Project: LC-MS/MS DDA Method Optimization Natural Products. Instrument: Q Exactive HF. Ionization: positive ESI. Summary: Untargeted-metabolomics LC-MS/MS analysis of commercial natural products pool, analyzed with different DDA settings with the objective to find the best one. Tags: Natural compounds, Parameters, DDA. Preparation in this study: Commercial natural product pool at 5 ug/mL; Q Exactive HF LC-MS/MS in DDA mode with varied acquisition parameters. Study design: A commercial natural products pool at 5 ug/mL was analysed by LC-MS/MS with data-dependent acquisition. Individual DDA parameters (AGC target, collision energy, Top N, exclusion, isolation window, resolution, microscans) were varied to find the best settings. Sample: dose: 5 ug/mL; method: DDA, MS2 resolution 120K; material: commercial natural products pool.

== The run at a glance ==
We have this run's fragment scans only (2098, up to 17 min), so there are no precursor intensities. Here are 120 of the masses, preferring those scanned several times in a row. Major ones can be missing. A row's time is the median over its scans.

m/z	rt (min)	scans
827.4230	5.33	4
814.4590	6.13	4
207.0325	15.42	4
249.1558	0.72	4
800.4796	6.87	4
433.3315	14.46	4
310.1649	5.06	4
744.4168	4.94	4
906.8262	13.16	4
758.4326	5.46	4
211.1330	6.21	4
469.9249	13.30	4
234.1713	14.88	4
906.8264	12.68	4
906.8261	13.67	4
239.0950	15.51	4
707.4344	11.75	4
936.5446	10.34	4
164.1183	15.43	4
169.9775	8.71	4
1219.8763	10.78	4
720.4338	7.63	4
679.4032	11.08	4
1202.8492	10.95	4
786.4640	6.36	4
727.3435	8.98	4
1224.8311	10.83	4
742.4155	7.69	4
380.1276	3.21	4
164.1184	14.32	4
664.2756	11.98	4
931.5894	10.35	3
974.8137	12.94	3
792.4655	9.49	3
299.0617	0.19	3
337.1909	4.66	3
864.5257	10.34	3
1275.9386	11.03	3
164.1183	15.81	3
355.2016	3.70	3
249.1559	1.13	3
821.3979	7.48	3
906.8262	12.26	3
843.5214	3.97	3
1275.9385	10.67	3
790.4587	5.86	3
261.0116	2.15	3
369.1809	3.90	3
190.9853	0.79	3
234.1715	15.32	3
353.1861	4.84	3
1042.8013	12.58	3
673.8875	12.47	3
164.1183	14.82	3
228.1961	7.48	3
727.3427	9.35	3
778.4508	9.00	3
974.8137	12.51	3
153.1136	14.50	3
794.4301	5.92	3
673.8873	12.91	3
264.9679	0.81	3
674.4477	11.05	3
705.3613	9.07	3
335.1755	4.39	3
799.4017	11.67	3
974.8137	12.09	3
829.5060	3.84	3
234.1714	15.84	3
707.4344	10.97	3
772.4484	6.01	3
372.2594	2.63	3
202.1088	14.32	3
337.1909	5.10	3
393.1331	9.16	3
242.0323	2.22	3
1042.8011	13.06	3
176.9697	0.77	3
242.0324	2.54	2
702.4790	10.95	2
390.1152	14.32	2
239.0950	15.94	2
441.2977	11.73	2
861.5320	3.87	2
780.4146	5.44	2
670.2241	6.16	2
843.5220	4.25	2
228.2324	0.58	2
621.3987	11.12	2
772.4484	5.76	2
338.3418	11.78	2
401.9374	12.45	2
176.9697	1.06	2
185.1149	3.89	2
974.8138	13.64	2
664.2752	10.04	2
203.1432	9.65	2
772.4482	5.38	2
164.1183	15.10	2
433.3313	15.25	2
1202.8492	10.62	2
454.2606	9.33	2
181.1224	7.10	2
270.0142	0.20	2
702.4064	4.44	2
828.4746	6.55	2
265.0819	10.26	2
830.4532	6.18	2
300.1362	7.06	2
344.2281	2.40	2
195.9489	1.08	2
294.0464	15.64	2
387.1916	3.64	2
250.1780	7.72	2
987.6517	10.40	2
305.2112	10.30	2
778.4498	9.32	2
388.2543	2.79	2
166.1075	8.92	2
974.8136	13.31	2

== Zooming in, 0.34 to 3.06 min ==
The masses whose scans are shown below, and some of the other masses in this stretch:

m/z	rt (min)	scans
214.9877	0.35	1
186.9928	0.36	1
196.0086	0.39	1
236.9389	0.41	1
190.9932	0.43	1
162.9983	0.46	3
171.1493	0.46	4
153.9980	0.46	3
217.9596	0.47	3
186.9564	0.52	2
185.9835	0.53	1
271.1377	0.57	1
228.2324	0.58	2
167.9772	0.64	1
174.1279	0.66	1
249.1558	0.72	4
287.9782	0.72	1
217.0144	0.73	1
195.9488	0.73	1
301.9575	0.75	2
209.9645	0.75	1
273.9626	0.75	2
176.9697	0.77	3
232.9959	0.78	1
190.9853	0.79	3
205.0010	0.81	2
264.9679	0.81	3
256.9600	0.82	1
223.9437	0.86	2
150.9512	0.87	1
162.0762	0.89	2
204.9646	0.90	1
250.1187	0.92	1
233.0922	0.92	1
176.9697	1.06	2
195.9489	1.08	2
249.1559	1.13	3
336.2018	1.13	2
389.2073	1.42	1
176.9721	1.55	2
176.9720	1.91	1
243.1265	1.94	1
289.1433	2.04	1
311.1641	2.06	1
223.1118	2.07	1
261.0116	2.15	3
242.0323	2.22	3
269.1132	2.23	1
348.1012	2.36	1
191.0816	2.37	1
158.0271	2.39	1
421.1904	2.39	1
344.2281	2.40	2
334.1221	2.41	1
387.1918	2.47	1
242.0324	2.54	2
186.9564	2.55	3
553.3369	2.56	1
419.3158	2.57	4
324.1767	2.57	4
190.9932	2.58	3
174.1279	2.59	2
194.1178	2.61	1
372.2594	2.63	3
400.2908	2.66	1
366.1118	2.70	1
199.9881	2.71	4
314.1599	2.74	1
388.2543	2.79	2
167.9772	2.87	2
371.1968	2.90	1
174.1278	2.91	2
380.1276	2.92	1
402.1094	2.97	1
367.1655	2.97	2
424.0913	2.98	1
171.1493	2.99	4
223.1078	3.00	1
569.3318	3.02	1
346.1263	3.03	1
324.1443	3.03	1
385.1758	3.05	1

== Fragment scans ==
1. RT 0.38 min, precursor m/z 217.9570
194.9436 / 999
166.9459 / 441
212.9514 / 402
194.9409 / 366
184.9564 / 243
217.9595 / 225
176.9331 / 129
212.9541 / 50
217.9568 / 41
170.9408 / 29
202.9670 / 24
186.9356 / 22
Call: Reads as inorganic or metal-containing ion. Confidence 0.80.

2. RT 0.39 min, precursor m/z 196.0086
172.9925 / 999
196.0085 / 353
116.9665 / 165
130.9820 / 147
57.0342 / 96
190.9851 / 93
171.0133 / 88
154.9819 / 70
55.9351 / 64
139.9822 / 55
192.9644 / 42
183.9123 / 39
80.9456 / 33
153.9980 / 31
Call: Reads as inorganic or metal-containing ion. Confidence 0.80.

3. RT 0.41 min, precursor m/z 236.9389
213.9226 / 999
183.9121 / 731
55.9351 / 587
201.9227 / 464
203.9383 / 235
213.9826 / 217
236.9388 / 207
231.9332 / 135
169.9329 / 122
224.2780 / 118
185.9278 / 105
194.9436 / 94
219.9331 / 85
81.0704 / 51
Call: Reads as inorganic or metal-containing ion. Confidence 0.80.

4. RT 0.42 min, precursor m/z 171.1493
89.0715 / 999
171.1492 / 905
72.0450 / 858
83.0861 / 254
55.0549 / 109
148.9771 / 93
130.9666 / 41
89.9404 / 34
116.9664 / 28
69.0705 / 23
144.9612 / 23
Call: C9H19N2O+; most likely C9H18N2O as [M+H]+. No structure assigned. Confidence 0.89.
Possible structures for C9H18N2O [M+H]+ (probability):
  3-Cyclohexyl-1,1-dimethylurea, CN(C)C(=O)NC1CCCCC1 (14%)
  other (86%)
Fragment ions:
  55.0549 C4H7+
  72.0450 C3H6NO+ (loss of C6H13N)
  83.0861 C6H11+ (loss of C3H8N2O)
  89.0715 C3H9N2O+ (loss of C6H10)
  171.1492 precursor

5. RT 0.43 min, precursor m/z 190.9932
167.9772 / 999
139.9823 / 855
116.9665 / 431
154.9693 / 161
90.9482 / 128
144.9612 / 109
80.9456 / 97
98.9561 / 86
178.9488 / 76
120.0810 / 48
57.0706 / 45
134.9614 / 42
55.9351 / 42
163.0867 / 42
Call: Reads as inorganic or metal-containing ion. Confidence 0.80.

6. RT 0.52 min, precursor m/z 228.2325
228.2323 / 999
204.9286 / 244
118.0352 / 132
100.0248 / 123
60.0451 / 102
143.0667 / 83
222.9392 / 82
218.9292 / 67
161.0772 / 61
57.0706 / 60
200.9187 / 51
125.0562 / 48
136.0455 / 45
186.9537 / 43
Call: Ion formula probably C14H30NO+. A better scan would help confirm this.

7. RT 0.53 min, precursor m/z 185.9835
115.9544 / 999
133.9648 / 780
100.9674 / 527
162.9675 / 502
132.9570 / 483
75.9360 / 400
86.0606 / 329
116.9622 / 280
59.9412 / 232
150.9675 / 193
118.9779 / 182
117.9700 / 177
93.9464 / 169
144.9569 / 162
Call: Reads as inorganic or metal-containing ion. Confidence 0.80.

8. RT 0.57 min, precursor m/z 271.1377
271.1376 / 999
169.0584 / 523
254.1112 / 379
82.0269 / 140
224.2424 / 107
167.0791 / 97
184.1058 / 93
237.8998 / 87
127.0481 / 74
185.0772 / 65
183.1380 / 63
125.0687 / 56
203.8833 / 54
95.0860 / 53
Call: [M+Na]+ of C9H20N4O4; best candidate, uncertain: Negamycin, CN(CC(=O)O)NC(=O)CC(N)CC(O)CN. Confidence 0.69. Class: Carboxylic acids and derivatives.
Possible structures for C9H20N4O4 [M+Na]+ (probability):
  Negamycin, CN(CC(=O)O)NC(=O)CC(N)CC(O)CN (69%)
  other (31%)
Fragment ions:
  82.0269 C2H5NNaO+
  95.0860 C7H11+
  125.0687 C4H10N2NaO+
  127.0481 C3H8N2NaO2+
  167.0791 C6H12N2NaO2+
  169.0584 C5H10N2NaO3+
  184.1058 C6H15N3NaO2+ (loss of C3H5NO2)
  254.1112 C9H17N3NaO4+ (loss of NH3)
  271.1376 precursor

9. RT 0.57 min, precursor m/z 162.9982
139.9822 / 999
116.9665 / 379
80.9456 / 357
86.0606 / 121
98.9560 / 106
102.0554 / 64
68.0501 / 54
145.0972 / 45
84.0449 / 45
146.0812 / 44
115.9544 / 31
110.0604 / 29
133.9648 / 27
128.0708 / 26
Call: Reads as inorganic or metal-containing ion. Confidence 0.80.

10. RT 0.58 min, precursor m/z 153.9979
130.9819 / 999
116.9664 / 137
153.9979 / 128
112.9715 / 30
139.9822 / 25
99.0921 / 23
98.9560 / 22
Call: Reads as inorganic or metal-containing ion. Confidence 0.80.

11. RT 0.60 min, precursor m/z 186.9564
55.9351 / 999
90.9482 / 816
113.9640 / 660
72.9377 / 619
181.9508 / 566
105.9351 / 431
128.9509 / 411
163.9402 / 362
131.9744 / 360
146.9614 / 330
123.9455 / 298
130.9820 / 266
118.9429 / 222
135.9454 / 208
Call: Reads as inorganic or metal-containing ion. Confidence 0.80.

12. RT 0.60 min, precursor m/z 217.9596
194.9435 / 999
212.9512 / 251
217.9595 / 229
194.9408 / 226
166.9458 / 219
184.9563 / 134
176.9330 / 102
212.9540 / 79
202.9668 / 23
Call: Reads as inorganic or metal-containing ion. Confidence 0.80.

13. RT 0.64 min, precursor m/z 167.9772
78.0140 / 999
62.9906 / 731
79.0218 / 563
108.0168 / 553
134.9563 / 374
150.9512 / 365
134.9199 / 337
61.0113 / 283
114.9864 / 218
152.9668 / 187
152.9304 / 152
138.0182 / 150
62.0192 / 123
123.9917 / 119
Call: Reads as inorganic or metal-containing ion. A better scan would help confirm this. Confidence 0.78.

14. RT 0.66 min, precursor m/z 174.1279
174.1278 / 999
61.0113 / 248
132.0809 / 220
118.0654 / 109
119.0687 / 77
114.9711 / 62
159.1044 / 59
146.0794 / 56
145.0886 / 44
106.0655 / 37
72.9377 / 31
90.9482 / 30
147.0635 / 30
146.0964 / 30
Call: C12H16N+; most likely C12H15N as [M+H]+. No structure assigned.

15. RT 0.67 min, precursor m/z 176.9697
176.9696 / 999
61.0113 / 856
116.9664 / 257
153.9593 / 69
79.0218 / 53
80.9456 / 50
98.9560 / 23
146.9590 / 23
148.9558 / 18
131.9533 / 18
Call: Reads as inorganic or metal-containing ion. Confidence 0.80.

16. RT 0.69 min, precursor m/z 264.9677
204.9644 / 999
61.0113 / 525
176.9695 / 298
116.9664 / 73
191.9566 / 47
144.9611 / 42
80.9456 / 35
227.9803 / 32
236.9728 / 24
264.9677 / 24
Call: Reads as inorganic or metal-containing ion. Confidence 0.80.

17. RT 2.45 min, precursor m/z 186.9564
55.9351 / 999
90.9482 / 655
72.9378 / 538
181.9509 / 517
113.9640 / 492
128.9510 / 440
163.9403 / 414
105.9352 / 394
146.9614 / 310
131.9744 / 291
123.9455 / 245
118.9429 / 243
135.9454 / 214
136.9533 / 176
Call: Reads as inorganic or metal-containing ion. Confidence 0.80.

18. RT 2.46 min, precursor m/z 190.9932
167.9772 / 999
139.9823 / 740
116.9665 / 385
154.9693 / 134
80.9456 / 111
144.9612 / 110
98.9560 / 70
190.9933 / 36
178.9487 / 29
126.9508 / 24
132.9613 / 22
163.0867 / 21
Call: Reads as inorganic or metal-containing ion. Confidence 0.80.

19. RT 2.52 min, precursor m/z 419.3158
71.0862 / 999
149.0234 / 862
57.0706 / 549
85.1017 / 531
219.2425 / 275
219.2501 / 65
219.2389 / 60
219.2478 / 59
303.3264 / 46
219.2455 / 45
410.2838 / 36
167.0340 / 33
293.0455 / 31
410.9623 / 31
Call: C26H43O4+; most likely C26H42O4 as [M+H]+. No structure assigned. Confidence 0.94. Class: Benzene and substituted derivatives.
Fragment ions:
  57.0706 C4H9+
  71.0862 C5H11+
  85.1017 C6H13+
  149.0234 C8H5O3+

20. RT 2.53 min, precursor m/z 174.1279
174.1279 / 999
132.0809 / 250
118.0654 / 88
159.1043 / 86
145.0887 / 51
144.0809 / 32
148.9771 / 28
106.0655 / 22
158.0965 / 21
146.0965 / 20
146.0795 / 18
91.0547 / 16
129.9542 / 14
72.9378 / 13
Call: [M+H]+ of C12H15N, probably 2,2,4-Trimethyl-1,2-dihydroquinoline, CC1=CC(C)(C)Nc2ccccc21. Confidence 0.86. Class: Quinolines and derivatives.
Possible structures for C12H15N [M+H]+ (probability):
  2,2,4-Trimethyl-1,2-dihydroquinoline, CC1=CC(C)(C)Nc2ccccc21 (86%)
  other (14%)
Fragment ions:
  91.0547 C7H7+ (loss of C5H9N)
  106.0655 C7H8N+ (loss of C5H8)
  118.0654 C8H8N+ (loss of C4H8)
  132.0809 C9H10N+ (loss of C3H6)
  144.0809 C10H10N+ (loss of C2H6)
  145.0887 C10H11N+•
  146.0965 C10H12N+ (loss of C2H4)
  158.0965 C11H12N+ (loss of CH4)
  159.1043 C11H13N+•
  174.1279 precursor

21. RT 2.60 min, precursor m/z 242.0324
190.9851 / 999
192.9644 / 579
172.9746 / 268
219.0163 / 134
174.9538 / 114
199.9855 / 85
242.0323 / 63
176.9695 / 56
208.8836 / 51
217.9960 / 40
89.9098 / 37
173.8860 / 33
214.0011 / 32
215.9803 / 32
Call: Reads as inorganic or metal-containing ion. Confidence 0.80.

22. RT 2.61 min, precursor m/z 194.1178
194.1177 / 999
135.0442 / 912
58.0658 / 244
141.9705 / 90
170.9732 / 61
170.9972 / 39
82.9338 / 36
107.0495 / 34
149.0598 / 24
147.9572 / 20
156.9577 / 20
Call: C11H16NO2+; most likely C11H15NO2 as [M+H]+. No structure assigned. A better scan would help confirm this. Confidence 0.86.
Possible structures for C11H15NO2 [M+H]+ (probability):
  1,3-Benzodioxolylbutanamine, CCC(N)Cc1ccc2c(c1)OCO2 (25%)
  CNC(C)Cc1cccc(C(=O)O)c1 (in silico) (3%)
  other (72%)
Fragment ions:
  58.0658 C3H8N+
  135.0442 C8H7O2+ (loss of C3H9N)
  194.1177 precursor

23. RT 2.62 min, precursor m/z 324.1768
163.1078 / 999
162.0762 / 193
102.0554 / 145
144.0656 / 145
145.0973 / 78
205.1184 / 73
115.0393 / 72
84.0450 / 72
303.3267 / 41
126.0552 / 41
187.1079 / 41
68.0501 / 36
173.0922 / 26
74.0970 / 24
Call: C12H26N3O7+; most likely C12H25N3O7 as [M+H]+. No structure assigned. Confidence 0.98. Class: Organooxygen compounds.
Possible structures for C12H25N3O7 [M+H]+ (probability):
  4-O-(6-Amino-6-deoxy-glucopyranosyl)-2-deoxy-streptamine, NCC1OC(OC2C(N)CC(N)C(O)C2O)C(O)C(O)C1O (27%)
  Paromamine, NC1CC(N)C(OC2OC(CO)C(O)C(O)C2N)C(O)C1O (21%)
  Tobramycin, fragment AB or degraded, NC1CC(N)C(OC2OC(CO)C(O)C(N)C2O)C(O)C1O (10%)
  other (42%)
Fragment ions:
  84.0450 C4H6NO+
  102.0554 C4H8NO2+
  115.0393 C5H7O3+
  126.0552 C6H8NO2+
  144.0656 C6H10NO3+
  145.0973 C6H13N2O2+
  162.0762 C6H12NO4+
  163.1078 C6H15N2O3+
  187.1079 C8H15N2O3+
  205.1184 C8H17N2O4+

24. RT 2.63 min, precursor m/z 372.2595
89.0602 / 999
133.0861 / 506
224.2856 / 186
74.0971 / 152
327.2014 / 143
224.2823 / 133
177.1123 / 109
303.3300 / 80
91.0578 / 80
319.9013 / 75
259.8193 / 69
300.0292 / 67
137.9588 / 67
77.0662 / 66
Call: C16H38NO8+; most likely C16H34O8 as [M+NH4]+. No structure assigned. A better scan would help confirm this. Confidence 0.90.
Possible structures for C16H34O8 [M+NH4]+ (probability):
  CCOCCOCCOCCOCCOCCOCCOCCO (15%)
  CC(C)(C)OOCCOCCOCCOCCOCCOCCO (in silico) (7%)
  other (78%)
Fragment ions:
  89.0602 C4H9O2+
  133.0861 C6H13O3+
  177.1123 C8H17O4+
  327.2014 C14H31O8+ (loss of C2H7N)

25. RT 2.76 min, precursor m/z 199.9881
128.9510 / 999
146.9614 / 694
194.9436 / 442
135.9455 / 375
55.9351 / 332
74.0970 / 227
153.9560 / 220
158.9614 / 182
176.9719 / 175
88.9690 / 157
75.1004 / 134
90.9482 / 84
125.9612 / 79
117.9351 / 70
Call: Reads as inorganic or metal-containing ion. Confidence 0.80.

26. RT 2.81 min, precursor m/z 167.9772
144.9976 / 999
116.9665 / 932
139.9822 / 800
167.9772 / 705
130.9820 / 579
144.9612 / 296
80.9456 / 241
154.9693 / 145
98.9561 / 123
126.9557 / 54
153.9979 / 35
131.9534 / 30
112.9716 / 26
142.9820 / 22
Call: Reads as inorganic or metal-containing ion. Confidence 0.80.

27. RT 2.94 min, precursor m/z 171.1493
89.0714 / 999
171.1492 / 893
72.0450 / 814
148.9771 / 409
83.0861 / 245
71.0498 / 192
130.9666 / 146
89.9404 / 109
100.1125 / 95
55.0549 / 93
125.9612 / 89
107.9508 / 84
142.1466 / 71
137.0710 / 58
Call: C9H19N2O+; most likely C9H18N2O as [M+H]+. No structure assigned. Confidence 0.87.
Possible structures for C9H18N2O [M+H]+ (probability):
  3-Cyclohexyl-1,1-dimethylurea, CN(C)C(=O)NC1CCCCC1 (49%)
  other (51%)
Fragment ions:
  55.0549 C4H7+
  71.0498 C4H7O+
  72.0450 C3H6NO+ (loss of C6H13N)
  83.0861 C6H11+ (loss of C3H8N2O)
  89.0714 C3H9N2O+ (loss of C6H10)
  100.1125 C6H14N+ (loss of C3H5NO)
  171.1492 precursor

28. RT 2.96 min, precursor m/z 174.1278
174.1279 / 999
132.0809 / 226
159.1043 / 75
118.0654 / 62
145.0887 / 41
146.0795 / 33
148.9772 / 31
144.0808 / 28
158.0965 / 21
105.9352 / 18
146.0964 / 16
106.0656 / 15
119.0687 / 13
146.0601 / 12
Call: [M+H]+ of C12H15N, probably 2,2,4-Trimethyl-1,2-dihydroquinoline, CC1=CC(C)(C)Nc2ccccc21. Confidence 0.87. Class: Quinolines and derivatives.
Possible structures for C12H15N [M+H]+ (probability):
  2,2,4-Trimethyl-1,2-dihydroquinoline, CC1=CC(C)(C)Nc2ccccc21 (87%)
  other (13%)
Fragment ions:
  106.0656 C7H8N+ (loss of C5H8)
  118.0654 C8H8N+ (loss of C4H8)
  132.0809 C9H10N+ (loss of C3H6)
  144.0808 C10H10N+ (loss of C2H6)
  145.0887 C10H11N+•
  146.0964 C10H12N+ (loss of C2H4)
  158.0965 C11H12N+ (loss of CH4)
  159.1043 C11H13N+•
  174.1279 precursor

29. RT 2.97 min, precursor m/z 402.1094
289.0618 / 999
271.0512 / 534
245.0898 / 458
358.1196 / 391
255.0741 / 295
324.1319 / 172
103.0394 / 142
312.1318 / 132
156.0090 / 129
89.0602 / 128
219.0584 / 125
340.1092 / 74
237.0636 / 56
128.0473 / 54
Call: Ion formula probably C17H21N3NaO5S+. Confidence 0.82. Class: Carboxylic acids and derivatives.
Fragment ions:
  103.0394 C4H7O3+
  128.0473 C7H7NNa+
  219.0584 C11H11N2OS+
  237.0636 C12H10N2NaO2+
  245.0898 C11H14N2NaO3+
  255.0741 C12H12N2NaO3+
  271.0512 C12H12N2NaO2S+
  289.0618 C12H14N2NaO3S+
  312.1318 C15H19N3NaO3+ (loss of C2H2O2S)
  324.1319 C16H19N3NaO3+ (loss of CH2O2S)
  340.1092 C16H19N3NaO2S+ (loss of CH2O3)
  358.1196 C16H21N3NaO3S+ (loss of CO2)

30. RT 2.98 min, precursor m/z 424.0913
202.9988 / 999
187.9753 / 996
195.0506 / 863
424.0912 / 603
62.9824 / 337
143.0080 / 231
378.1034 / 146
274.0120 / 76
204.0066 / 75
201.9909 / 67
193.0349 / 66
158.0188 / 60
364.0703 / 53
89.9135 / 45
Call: Candidate ion formulas, none certain: C19H23ClN3O2S2+ 0.46.

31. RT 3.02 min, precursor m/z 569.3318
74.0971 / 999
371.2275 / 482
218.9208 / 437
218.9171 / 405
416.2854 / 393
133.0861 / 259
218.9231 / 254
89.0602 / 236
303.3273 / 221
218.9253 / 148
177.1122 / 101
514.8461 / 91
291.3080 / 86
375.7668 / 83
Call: Ion formula probably C30H49O10+. Much of the strong signal is not assigned to this ion.

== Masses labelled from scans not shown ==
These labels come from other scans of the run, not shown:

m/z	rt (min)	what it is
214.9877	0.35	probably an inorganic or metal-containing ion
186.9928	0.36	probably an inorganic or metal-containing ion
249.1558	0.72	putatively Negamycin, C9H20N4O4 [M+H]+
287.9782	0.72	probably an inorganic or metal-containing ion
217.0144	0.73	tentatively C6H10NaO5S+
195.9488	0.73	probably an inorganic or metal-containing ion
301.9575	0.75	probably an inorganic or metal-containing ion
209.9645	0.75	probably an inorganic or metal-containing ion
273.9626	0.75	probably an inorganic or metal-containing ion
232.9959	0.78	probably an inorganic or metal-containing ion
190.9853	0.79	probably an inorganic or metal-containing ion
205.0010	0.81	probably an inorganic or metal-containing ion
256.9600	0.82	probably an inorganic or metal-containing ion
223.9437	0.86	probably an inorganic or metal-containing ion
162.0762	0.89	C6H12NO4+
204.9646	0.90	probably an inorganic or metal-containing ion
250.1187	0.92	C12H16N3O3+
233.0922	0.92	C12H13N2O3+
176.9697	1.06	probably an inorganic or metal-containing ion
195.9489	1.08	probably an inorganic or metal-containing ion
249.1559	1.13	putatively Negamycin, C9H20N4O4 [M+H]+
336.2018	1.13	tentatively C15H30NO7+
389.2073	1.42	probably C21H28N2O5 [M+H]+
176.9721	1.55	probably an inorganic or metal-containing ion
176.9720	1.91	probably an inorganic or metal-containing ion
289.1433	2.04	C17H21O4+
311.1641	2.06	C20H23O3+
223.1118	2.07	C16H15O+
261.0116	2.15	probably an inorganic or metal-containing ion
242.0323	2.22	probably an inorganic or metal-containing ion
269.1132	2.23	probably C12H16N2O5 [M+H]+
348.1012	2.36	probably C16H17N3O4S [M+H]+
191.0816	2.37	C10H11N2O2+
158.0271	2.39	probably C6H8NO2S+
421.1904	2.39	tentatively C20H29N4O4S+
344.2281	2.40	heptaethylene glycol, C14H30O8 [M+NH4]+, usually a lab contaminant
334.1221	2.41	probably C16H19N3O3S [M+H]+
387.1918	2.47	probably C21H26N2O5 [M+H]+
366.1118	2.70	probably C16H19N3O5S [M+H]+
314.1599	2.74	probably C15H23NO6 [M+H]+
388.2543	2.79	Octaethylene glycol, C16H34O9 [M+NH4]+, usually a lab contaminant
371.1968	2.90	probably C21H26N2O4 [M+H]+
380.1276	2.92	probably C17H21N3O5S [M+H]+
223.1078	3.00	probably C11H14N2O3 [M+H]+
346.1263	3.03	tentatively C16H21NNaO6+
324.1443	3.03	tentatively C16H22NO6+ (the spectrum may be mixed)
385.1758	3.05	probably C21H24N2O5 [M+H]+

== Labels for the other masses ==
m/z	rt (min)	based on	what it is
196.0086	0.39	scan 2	probably an inorganic or metal-containing ion
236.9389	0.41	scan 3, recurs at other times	probably an inorganic or metal-containing ion (perhaps background, or a peak's tail)
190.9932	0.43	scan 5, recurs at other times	probably an inorganic or metal-containing ion (perhaps background, or a peak's tail)
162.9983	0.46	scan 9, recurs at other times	probably an inorganic or metal-containing ion (perhaps background, or a peak's tail)
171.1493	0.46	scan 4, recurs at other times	probably C9H18N2O [M+H]+ (perhaps background, or a peak's tail)
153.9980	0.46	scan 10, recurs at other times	probably an inorganic or metal-containing ion (perhaps background, or a peak's tail)
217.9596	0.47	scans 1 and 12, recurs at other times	probably an inorganic or metal-containing ion (perhaps background, or a peak's tail)
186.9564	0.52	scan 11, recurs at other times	probably an inorganic or metal-containing ion (perhaps background, or a peak's tail)
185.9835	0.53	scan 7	probably an inorganic or metal-containing ion
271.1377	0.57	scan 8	tentatively Negamycin, C9H20N4O4 [M+Na]+
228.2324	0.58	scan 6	tentatively C14H30NO+
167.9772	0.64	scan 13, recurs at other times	probably an inorganic or metal-containing ion (perhaps background, or a peak's tail)
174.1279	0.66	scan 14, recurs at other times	probably C12H15N [M+H]+ (perhaps background, or a peak's tail)
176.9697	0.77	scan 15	probably an inorganic or metal-containing ion
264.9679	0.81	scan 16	probably an inorganic or metal-containing ion
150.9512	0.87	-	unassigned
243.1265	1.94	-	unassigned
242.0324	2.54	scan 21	probably an inorganic or metal-containing ion
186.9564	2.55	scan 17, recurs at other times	probably an inorganic or metal-containing ion (perhaps background, or a peak's tail)
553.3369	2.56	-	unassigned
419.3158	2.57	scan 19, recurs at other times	probably C26H42O4 [M+H]+ (perhaps background, or a peak's tail)
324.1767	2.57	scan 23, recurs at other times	probably C12H25N3O7 [M+H]+ (perhaps background, or a peak's tail)
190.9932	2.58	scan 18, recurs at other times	probably an inorganic or metal-containing ion (perhaps background, or a peak's tail)
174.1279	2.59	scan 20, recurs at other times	likely 2,2,4-Trimethyl-1,2-dihydroquinoline, C12H15N [M+H]+, usually a lab contaminant (perhaps background, or a peak's tail)
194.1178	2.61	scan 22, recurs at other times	probably C11H15NO2 [M+H]+ (perhaps background, or a peak's tail)
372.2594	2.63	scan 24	probably C16H34O8 [M+NH4]+
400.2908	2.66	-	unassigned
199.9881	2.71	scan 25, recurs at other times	probably an inorganic or metal-containing ion (perhaps background, or a peak's tail)
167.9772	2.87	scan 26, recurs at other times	probably an inorganic or metal-containing ion (perhaps background, or a peak's tail)
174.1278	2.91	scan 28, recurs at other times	likely 2,2,4-Trimethyl-1,2-dihydroquinoline, C12H15N [M+H]+, usually a lab contaminant (perhaps background, or a peak's tail)
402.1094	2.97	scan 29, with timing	probably [M+Na]+ of the molecule that gives 380.1276 (C17H21N3O5S)
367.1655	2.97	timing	probably [M+H-H2O]+ of the molecule that gives 385.1758 (C21H24N2O5)
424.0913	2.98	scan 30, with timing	probably [M+2Na-H]+ of the molecule that gives 380.1276 (C17H21N3O5S)
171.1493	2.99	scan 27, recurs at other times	probably C9H18N2O [M+H]+ (perhaps background, or a peak's tail)
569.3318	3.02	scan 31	tentatively C30H49O10+ (the spectrum may be mixed)

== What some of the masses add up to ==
- At 2.92 min, 3 masses probably come from one molecule, C17H21N3O5S: 380.1276 [M+H]+, 402.1094 [M+Na]+ and 424.0913 [M+2Na-H]+.
- At 3.05 min, 2 masses probably come from one molecule, C21H24N2O5: 385.1758 [M+H]+ and 367.1655 [M+H-H2O]+.